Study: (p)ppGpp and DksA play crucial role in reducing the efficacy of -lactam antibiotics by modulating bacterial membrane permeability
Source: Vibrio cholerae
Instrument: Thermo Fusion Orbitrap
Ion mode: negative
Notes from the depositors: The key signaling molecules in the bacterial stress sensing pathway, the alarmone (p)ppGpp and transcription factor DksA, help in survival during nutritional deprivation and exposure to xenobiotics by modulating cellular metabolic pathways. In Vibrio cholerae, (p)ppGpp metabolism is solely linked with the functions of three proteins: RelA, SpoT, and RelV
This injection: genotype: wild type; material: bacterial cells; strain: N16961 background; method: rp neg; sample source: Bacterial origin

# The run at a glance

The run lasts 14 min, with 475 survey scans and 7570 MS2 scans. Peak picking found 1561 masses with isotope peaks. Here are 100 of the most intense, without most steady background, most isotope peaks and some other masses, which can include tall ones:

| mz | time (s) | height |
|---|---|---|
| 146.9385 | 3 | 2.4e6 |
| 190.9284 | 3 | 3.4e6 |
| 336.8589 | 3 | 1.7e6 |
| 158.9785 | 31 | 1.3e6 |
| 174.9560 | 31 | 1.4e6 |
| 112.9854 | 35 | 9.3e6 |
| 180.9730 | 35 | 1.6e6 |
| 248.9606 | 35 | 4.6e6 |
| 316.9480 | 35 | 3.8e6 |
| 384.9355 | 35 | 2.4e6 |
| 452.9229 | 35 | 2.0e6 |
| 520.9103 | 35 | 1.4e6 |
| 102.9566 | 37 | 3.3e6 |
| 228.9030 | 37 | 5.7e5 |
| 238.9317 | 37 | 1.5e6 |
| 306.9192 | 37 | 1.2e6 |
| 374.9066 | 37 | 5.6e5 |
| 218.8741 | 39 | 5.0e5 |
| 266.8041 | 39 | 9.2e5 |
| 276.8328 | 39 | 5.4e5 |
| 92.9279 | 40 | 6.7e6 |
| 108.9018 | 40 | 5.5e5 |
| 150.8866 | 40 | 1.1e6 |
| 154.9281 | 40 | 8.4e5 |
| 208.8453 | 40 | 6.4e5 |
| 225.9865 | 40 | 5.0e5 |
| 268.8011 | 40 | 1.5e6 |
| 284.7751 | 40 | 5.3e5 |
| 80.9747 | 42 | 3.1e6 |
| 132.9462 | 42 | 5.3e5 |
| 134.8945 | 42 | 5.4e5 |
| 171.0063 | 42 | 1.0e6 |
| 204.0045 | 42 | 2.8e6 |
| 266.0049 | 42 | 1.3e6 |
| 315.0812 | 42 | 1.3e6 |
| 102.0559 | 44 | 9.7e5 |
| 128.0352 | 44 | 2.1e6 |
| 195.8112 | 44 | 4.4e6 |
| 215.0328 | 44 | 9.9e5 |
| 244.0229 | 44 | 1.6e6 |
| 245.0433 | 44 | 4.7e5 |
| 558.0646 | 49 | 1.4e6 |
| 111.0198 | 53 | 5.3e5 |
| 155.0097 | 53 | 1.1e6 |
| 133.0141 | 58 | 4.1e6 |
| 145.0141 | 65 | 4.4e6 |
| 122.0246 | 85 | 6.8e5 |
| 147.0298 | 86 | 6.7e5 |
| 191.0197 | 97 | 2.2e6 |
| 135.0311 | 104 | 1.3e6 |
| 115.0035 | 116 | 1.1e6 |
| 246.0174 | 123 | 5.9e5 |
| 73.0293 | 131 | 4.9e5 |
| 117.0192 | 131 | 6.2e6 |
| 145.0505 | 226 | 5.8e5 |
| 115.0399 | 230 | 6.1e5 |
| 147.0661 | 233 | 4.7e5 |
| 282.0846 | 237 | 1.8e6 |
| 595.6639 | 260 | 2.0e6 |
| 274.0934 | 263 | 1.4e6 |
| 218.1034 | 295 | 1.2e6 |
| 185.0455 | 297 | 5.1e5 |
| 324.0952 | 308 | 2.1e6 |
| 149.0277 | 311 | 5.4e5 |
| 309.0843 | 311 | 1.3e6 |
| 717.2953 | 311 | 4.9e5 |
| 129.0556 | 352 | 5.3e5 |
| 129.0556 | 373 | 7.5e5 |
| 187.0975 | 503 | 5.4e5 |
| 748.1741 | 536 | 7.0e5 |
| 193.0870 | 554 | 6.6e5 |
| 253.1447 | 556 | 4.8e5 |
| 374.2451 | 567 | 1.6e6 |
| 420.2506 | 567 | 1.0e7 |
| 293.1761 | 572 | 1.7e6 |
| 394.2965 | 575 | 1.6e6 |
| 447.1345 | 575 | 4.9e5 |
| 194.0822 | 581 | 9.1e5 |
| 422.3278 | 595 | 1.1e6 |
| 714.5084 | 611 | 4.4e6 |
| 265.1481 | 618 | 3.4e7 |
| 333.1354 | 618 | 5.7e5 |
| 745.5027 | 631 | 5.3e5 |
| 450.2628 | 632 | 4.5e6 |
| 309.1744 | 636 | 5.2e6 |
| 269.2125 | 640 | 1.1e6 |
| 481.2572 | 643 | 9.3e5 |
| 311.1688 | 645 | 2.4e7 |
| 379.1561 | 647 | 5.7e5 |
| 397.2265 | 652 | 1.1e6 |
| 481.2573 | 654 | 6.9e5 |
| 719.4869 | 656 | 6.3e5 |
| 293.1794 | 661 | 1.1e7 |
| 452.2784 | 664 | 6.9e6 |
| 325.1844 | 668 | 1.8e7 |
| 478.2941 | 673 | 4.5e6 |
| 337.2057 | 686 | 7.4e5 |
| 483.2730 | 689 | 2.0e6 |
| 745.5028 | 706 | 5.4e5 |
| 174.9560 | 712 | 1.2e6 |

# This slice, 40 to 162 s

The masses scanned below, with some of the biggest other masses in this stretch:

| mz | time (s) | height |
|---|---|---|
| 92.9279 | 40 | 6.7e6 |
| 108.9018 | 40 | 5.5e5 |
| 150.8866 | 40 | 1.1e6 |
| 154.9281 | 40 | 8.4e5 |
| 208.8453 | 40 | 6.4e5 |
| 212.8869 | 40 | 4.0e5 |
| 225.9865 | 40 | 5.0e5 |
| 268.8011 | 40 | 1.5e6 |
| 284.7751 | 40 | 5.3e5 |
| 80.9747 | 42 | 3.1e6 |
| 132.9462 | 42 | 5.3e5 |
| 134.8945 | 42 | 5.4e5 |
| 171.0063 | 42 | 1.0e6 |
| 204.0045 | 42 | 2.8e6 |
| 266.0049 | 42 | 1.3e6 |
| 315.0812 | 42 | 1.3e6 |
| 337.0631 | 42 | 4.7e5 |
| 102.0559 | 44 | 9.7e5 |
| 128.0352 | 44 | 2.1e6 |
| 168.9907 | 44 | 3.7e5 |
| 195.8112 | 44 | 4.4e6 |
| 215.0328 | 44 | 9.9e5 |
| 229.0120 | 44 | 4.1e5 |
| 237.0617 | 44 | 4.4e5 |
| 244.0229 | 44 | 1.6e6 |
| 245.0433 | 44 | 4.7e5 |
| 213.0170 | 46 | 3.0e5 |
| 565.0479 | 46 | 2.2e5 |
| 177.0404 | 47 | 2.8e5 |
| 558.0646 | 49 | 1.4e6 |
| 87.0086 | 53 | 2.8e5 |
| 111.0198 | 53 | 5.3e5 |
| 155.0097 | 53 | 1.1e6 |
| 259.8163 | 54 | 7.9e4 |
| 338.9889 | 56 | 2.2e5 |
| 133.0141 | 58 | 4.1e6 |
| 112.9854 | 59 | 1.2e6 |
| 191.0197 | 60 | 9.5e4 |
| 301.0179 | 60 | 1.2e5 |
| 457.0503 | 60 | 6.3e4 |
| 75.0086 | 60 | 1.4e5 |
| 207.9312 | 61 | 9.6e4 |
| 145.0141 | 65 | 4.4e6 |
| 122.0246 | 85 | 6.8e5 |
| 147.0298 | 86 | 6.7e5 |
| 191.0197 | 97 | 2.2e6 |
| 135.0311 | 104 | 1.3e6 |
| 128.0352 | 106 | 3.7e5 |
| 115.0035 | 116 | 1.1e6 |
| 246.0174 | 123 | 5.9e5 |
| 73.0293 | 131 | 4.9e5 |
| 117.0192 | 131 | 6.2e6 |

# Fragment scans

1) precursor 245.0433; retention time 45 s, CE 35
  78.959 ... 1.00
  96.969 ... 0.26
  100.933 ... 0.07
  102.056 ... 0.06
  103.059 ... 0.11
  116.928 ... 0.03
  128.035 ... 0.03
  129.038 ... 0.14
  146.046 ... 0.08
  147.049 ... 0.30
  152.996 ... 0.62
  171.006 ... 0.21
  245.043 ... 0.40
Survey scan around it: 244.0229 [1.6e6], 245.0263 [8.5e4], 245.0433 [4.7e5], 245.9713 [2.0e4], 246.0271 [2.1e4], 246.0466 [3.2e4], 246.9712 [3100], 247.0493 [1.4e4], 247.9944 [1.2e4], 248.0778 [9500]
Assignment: Ion C6H14O8P-, likely [M+CH3COO]- of C4H11O6P; structure open. This ion alone may not settle the call.
Peak formulas, by exact mass: 245.043 = precursor; 171.006 = C3H8O6P- (loss of C3H6O2); 152.996 = C3H6O5P- (loss of C3H8O3); 96.969 = H2O4P-; 78.959 = O3P-

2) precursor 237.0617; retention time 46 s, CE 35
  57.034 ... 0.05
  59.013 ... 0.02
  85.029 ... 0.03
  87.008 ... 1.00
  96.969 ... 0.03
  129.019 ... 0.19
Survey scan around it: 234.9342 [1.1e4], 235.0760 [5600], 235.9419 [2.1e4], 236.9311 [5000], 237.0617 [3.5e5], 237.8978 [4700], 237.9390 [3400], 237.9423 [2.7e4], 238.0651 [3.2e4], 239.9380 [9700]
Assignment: Composition C8H13O8-; not identified further.
Peak formulas, by exact mass: 129.019 = C5H5O4-; 87.008 = C3H3O3-; 57.034 = C3H5O-

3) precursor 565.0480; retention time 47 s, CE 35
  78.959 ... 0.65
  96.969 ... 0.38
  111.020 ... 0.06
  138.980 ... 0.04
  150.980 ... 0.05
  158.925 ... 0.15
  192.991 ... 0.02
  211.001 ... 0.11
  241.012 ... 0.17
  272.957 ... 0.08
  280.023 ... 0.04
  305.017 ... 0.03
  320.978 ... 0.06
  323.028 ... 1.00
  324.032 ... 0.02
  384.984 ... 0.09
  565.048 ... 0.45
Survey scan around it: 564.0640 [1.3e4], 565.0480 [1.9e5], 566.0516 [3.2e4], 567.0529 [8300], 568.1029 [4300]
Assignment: [M-H]-, C15H24N2O17P2, O=P(O)(OCC1OC(n2ccc(O)nc2=O)C(O)C1O)OP(=O)(O)OC1OC(CO)C(O)C(O)C1O, Uridine diphosphate glucose [level 2] Isomers are not excluded. Class: Nucleosides, nucleotides, and analogues > Pyrimidine nucleotides.
Peak formulas, by exact mass: 565.048 = precursor; 384.984 = C9H11N2O11P2-; 323.028 = C9H12N2O9P-; 320.978 = C6H11O11P2-; 305.017 = C9H10N2O8P-; 280.023 = C8H11NO8P-; 272.957 = C5H7O9P2-; 241.012 = C6H10O8P-; 211.001 = C5H8O7P-; 192.991 = C5H6O6P-; 150.980 = C3H4O5P-; 138.980 = C2H4O5P-; 111.020 = C4H3N2O2-; 96.969 = H2O4P-; 78.959 = O3P-

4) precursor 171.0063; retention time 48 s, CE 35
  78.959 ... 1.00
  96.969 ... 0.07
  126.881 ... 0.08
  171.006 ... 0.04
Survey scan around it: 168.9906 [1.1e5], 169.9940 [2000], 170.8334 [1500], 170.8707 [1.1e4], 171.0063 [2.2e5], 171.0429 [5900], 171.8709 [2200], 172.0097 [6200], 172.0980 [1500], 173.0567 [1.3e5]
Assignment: Ion C3H8O6P-, likely [M-H]- of C3H9O6P; structure open.
Peak formulas, by exact mass: 171.006 = precursor; 96.969 = H2O4P- (loss of C3H6O2); 78.959 = O3P- (loss of C3H8O3)
Possible structures for C3H9O6P [M-H]- (probability): Glycerol 3-phosphate, O=P(O)(O)OCC(O)CO: 32%; Glycerol 2-phosphate, O=P(O)(O)OC(CO)CO: 13%; 1,1-dihydroxypropan-2-yl dihydrogen phosphate, CC(OP(=O)(O)O)C(O)O: 3%; other: 52%

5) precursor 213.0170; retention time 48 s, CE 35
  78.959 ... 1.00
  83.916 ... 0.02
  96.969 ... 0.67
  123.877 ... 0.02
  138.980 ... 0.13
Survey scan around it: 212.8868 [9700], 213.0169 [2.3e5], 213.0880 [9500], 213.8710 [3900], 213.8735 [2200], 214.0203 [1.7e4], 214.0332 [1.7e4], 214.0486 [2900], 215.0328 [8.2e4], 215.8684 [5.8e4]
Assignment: Composition C5H10O7P-; not identified further.
Peak formulas, by exact mass: 138.980 = C2H4O5P- (loss of C3H6O2); 96.969 = H2O4P-; 78.959 = O3P-

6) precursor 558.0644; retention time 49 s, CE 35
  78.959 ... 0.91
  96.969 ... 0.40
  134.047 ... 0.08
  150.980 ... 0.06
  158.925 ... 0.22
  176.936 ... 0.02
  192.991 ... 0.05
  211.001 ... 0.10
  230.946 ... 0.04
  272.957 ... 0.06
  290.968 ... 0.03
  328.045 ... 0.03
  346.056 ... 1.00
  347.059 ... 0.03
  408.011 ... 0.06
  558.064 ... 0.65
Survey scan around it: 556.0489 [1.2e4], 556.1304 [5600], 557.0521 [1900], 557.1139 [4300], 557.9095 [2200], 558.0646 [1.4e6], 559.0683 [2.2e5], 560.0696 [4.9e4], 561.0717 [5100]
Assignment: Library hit: Adenosine 5'-diphosphoribose; C15H23N5O14P2; [M-H]-; Nc1ncnc2c1ncn2C1OC(COP(=O)(O)OP(=O)(O)OCC2OC(O)C(O)C2O)C(O)C1O. The spectrum does not separate it from Nc1ncnc2c1ncn2C1OC(COP(=O)(O)OP(=O)(O)OCC(O)C(O)C(O)C=O)C(O)C1O. Compound class: Purine nucleotides.
Peak formulas, by exact mass: 558.064 = precursor; 408.011 = C10H12N5O9P2-; 346.056 = C10H13N5O7P-; 328.045 = C10H11N5O6P-; 290.968 = C5H9O10P2-; 272.957 = C5H7O9P2-; 230.946 = C3H5O8P2-; 211.001 = C5H8O7P-; 192.991 = C5H6O6P-; 150.980 = C3H4O5P-; 134.047 = C5H4N5-; 96.969 = H2O4P-; 78.959 = O3P-

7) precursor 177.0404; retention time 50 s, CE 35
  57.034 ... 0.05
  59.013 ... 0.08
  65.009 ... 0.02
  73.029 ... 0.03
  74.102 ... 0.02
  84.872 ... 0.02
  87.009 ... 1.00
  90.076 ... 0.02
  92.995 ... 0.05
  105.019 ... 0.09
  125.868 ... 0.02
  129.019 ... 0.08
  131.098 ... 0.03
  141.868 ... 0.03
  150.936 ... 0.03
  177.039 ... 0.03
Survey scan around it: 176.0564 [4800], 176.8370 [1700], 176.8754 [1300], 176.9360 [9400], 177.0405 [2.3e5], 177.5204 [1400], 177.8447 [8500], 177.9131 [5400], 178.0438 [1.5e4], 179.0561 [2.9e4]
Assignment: Formula C6H10O6, ion [M-H]-. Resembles 2-keto-3-deoxy-d-gluconic acid (O=C(O)C(=O)CC(O)C(O)CO) but not peak for peak; possibly an isomer. Compound class: Keto acids and derivatives.
Peak formulas, by exact mass: 177.039 = precursor; 129.019 = C5H5O4- (loss of CH4O2); 87.009 = C3H3O3- (loss of C3H6O3); 73.029 = C3H5O2-; 59.013 = C2H3O2-; 57.034 = C3H5O-

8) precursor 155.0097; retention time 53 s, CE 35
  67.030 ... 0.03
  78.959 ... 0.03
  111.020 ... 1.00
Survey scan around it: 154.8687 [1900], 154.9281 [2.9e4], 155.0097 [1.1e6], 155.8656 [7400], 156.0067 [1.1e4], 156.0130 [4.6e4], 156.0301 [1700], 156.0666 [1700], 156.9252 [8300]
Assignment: Ion C5H3N2O4-, likely [M-H]- of C5H4N2O4; structure open.
Peak formulas, by exact mass: 111.020 = C4H3N2O2- (loss of CO2)
Possible structures for C5H4N2O4 [M-H]- (probability): Orotic acid, O=C(O)c1cc(O)nc(O)n1: 33%; other: 67%

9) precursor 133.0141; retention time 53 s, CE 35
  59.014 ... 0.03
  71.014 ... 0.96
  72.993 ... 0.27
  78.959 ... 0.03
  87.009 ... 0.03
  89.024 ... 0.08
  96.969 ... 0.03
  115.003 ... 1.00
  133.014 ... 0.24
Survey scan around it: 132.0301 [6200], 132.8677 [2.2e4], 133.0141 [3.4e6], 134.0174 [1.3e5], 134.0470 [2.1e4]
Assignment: Composition C4H5O5-; not identified further. Class: Hydroxy acids and derivatives.
Peak formulas, by exact mass: 133.014 = precursor; 115.003 = C4H3O4- (loss of H2O); 89.024 = C3H5O3- (loss of CO2); 72.993 = C2HO3- (loss of C2H4O2); 71.014 = C3H3O2- (loss of CH2O3)

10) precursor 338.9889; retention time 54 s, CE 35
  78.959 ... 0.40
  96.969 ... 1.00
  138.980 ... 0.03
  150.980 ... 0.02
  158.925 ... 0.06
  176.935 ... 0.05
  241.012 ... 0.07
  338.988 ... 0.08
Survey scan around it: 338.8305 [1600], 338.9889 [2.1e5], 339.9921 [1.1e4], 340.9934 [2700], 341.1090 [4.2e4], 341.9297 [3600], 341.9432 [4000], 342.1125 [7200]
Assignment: Ion C6H13O12P2-, likely [M-H]- of C6H14O12P2; structure open. Class: Organooxygen compounds.
Peak formulas, by exact mass: 338.988 = precursor; 241.012 = C6H10O8P- (loss of H3PO4); 96.969 = H2O4P-; 78.959 = O3P-

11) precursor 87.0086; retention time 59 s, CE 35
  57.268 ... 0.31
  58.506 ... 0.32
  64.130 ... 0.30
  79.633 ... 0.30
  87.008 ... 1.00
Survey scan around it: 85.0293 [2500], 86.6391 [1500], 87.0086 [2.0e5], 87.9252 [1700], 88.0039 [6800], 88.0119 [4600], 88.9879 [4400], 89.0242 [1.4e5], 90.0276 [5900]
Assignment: Composition C3H3O3-; not identified further. This ion alone may not settle the call. Some main peaks are unassigned, so the spectrum may be mixed.

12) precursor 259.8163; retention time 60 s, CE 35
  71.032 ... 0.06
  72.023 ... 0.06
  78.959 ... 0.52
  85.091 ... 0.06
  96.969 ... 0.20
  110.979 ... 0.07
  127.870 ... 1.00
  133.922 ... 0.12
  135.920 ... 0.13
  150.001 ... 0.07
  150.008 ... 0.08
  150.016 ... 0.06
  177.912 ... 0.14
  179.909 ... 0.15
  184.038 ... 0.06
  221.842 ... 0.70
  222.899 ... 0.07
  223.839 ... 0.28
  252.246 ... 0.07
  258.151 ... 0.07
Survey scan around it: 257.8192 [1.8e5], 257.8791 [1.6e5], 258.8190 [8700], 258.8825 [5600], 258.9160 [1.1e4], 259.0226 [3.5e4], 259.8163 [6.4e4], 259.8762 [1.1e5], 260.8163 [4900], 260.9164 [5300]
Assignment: Reads as inorganic or metal-containing ion. The spectrum may be mixed.

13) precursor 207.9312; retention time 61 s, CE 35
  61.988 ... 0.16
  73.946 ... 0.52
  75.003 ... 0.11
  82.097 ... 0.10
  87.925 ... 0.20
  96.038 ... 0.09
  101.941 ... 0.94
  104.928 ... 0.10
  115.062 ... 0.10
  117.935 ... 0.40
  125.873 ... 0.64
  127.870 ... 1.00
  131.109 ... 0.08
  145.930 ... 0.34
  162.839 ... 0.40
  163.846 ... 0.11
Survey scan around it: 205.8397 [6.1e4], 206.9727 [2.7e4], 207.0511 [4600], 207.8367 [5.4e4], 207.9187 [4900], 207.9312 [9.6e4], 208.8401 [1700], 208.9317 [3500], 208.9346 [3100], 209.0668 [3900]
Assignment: Reads as inorganic or metal-containing ion.

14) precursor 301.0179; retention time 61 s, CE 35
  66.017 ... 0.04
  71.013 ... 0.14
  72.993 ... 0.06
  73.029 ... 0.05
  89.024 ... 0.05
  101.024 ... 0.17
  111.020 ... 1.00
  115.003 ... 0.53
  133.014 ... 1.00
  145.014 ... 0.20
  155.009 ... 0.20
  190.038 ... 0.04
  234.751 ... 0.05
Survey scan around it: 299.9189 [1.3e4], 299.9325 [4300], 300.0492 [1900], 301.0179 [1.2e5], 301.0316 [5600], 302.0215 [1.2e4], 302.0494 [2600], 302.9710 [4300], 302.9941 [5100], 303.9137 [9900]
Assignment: Unassigned.

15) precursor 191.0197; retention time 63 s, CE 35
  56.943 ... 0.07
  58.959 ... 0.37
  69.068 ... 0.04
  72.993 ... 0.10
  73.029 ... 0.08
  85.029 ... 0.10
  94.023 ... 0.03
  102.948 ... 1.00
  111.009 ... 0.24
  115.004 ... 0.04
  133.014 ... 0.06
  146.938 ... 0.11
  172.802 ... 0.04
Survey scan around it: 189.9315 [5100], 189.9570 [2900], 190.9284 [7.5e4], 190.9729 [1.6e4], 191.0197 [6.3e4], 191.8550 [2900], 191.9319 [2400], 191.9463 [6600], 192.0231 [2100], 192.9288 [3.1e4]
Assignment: Composition C6H7O7-; not identified further. Some main peaks are unassigned, so the spectrum may be mixed. The spectrum may be mixed.

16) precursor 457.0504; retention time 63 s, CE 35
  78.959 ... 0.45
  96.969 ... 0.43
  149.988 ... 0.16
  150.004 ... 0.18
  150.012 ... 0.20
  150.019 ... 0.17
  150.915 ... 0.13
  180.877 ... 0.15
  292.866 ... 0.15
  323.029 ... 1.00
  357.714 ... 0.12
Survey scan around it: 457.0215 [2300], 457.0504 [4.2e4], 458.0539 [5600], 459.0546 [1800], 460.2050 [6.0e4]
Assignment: Formula candidates: C13H18N2O14P- 0.66. If right, neutral C13H19N2O14P, [M-H]-. Under C13H18N2O14P-: assigned product ions: 323.029 C9H12N2O9P-, 150.019 C7H4NO3-, 150.004 C3H4NO6-, 96.969 H2O4P-, 78.959 O3P-.

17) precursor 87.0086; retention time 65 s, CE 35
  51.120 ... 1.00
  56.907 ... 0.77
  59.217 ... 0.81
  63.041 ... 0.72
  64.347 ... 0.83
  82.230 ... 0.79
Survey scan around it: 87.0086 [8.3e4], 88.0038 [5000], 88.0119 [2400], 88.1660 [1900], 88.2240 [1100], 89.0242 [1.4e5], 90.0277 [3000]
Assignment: Best ion formula, uncertain: C3H3O3-. This ion alone may not settle the call. Some main peaks are unassigned, so the spectrum may be mixed.

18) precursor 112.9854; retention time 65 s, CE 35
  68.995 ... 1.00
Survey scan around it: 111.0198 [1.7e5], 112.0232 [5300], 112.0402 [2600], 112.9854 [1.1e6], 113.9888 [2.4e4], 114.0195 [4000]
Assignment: Likely Trifluoroacetic acid, O=C(O)C(F)(F)F (C2HF3O2, [M-H]-). Class: Carboxylic acids and derivatives. A better scan would help confirm this.
Peak formulas, by exact mass: 68.995 = CF3- (loss of CO2)
Possible structures for C2HF3O2 [M-H]- (probability): Trifluoroacetic acid, O=C(O)C(F)(F)F: 77%; other: 23%

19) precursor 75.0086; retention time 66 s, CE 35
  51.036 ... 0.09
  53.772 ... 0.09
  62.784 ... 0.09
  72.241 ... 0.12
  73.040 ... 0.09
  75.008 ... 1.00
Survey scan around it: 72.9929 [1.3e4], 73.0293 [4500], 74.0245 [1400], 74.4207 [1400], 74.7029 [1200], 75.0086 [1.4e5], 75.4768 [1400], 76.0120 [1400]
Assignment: Composition C2H3O3-; not identified further. A better scan would help confirm this.

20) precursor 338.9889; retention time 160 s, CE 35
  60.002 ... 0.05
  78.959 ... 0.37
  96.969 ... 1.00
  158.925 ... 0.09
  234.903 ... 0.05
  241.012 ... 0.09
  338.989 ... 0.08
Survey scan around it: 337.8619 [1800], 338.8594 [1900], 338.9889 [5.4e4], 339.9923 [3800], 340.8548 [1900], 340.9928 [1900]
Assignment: Ion C6H13O12P2-, likely [M-H]- of C6H14O12P2; structure open. Class: Organooxygen compounds.
Peak formulas, by exact mass: 338.989 = precursor; 241.012 = C6H10O8P- (loss of H3PO4); 96.969 = H2O4P-; 78.959 = O3P-

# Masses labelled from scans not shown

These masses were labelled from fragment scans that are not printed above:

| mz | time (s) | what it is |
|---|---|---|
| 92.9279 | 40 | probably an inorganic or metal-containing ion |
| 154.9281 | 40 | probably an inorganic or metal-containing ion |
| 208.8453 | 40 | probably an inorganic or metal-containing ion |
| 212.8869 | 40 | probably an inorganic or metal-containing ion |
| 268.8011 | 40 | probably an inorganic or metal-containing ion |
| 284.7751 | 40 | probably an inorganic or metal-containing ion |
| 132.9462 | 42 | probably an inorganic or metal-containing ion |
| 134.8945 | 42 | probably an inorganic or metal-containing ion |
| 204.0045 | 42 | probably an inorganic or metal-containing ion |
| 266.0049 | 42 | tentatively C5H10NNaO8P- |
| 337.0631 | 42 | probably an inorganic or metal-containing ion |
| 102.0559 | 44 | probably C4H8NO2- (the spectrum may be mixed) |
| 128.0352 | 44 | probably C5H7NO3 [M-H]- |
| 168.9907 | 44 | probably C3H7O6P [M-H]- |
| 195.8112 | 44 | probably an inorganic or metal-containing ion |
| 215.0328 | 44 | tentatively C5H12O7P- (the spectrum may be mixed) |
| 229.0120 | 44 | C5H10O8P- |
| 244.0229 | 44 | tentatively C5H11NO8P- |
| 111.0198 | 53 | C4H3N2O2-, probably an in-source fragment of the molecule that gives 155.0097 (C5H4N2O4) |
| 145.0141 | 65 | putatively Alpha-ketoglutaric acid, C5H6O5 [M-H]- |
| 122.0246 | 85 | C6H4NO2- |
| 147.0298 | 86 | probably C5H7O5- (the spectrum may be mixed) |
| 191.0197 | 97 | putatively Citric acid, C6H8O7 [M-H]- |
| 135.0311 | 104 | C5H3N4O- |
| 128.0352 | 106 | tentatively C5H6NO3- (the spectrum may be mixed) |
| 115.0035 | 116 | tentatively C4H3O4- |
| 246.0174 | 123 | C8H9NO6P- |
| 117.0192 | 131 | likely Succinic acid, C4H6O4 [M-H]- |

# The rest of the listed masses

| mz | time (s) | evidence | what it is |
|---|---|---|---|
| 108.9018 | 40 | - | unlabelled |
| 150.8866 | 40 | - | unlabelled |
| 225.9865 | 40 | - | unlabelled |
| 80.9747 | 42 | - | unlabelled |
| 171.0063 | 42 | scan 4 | probably C3H9O6P [M-H]- |
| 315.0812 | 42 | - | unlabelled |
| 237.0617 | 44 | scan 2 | C8H13O8- |
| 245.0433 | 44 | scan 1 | probably C4H11O6P [M+CH3COO]- |
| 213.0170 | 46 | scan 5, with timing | C5H10O7P-, though it may just be [M+Cl]- of the molecule that gives 177.0404 (tentatively 2-keto-3-deoxy-d-gluconic acid or an isomer) |
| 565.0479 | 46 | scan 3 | putatively Uridine diphosphate glucose or an isomer, C15H24N2O17P2 [M-H]- |
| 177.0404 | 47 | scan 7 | tentatively 2-keto-3-deoxy-d-gluconic acid or an isomer, C6H10O6 [M-H]- |
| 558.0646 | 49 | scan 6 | putatively Adenosine 5'-diphosphoribose or an isomer, C15H23N5O14P2 [M-H]- |
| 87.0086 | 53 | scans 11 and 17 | probably C3H3O3- (the spectrum may be mixed) |
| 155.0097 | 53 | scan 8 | probably C5H4N2O4 [M-H]- |
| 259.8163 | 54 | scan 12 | probably an inorganic or metal-containing ion |
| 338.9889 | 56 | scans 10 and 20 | probably C6H14O12P2 [M-H]- |
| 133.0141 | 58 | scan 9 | C4H5O5- |
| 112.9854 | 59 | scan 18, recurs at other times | likely Trifluoroacetic acid, C2HF3O2 [M-H]-, usually a lab contaminant (perhaps background, or a peak's tail) |
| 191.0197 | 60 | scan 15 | probably C6H7O7- (the spectrum may be mixed) |
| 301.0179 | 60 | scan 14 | unlabelled |
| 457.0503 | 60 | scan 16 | unlabelled |
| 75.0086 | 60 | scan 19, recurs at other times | probably C2H3O3- (perhaps background, or a peak's tail) |
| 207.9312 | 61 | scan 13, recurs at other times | probably an inorganic or metal-containing ion (perhaps background, or a peak's tail) |
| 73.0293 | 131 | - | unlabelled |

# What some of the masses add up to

- At 53 s, 2 masses probably come from one molecule, C5H4N2O4: 155.0097 [M-H]- and 111.0198 fragment.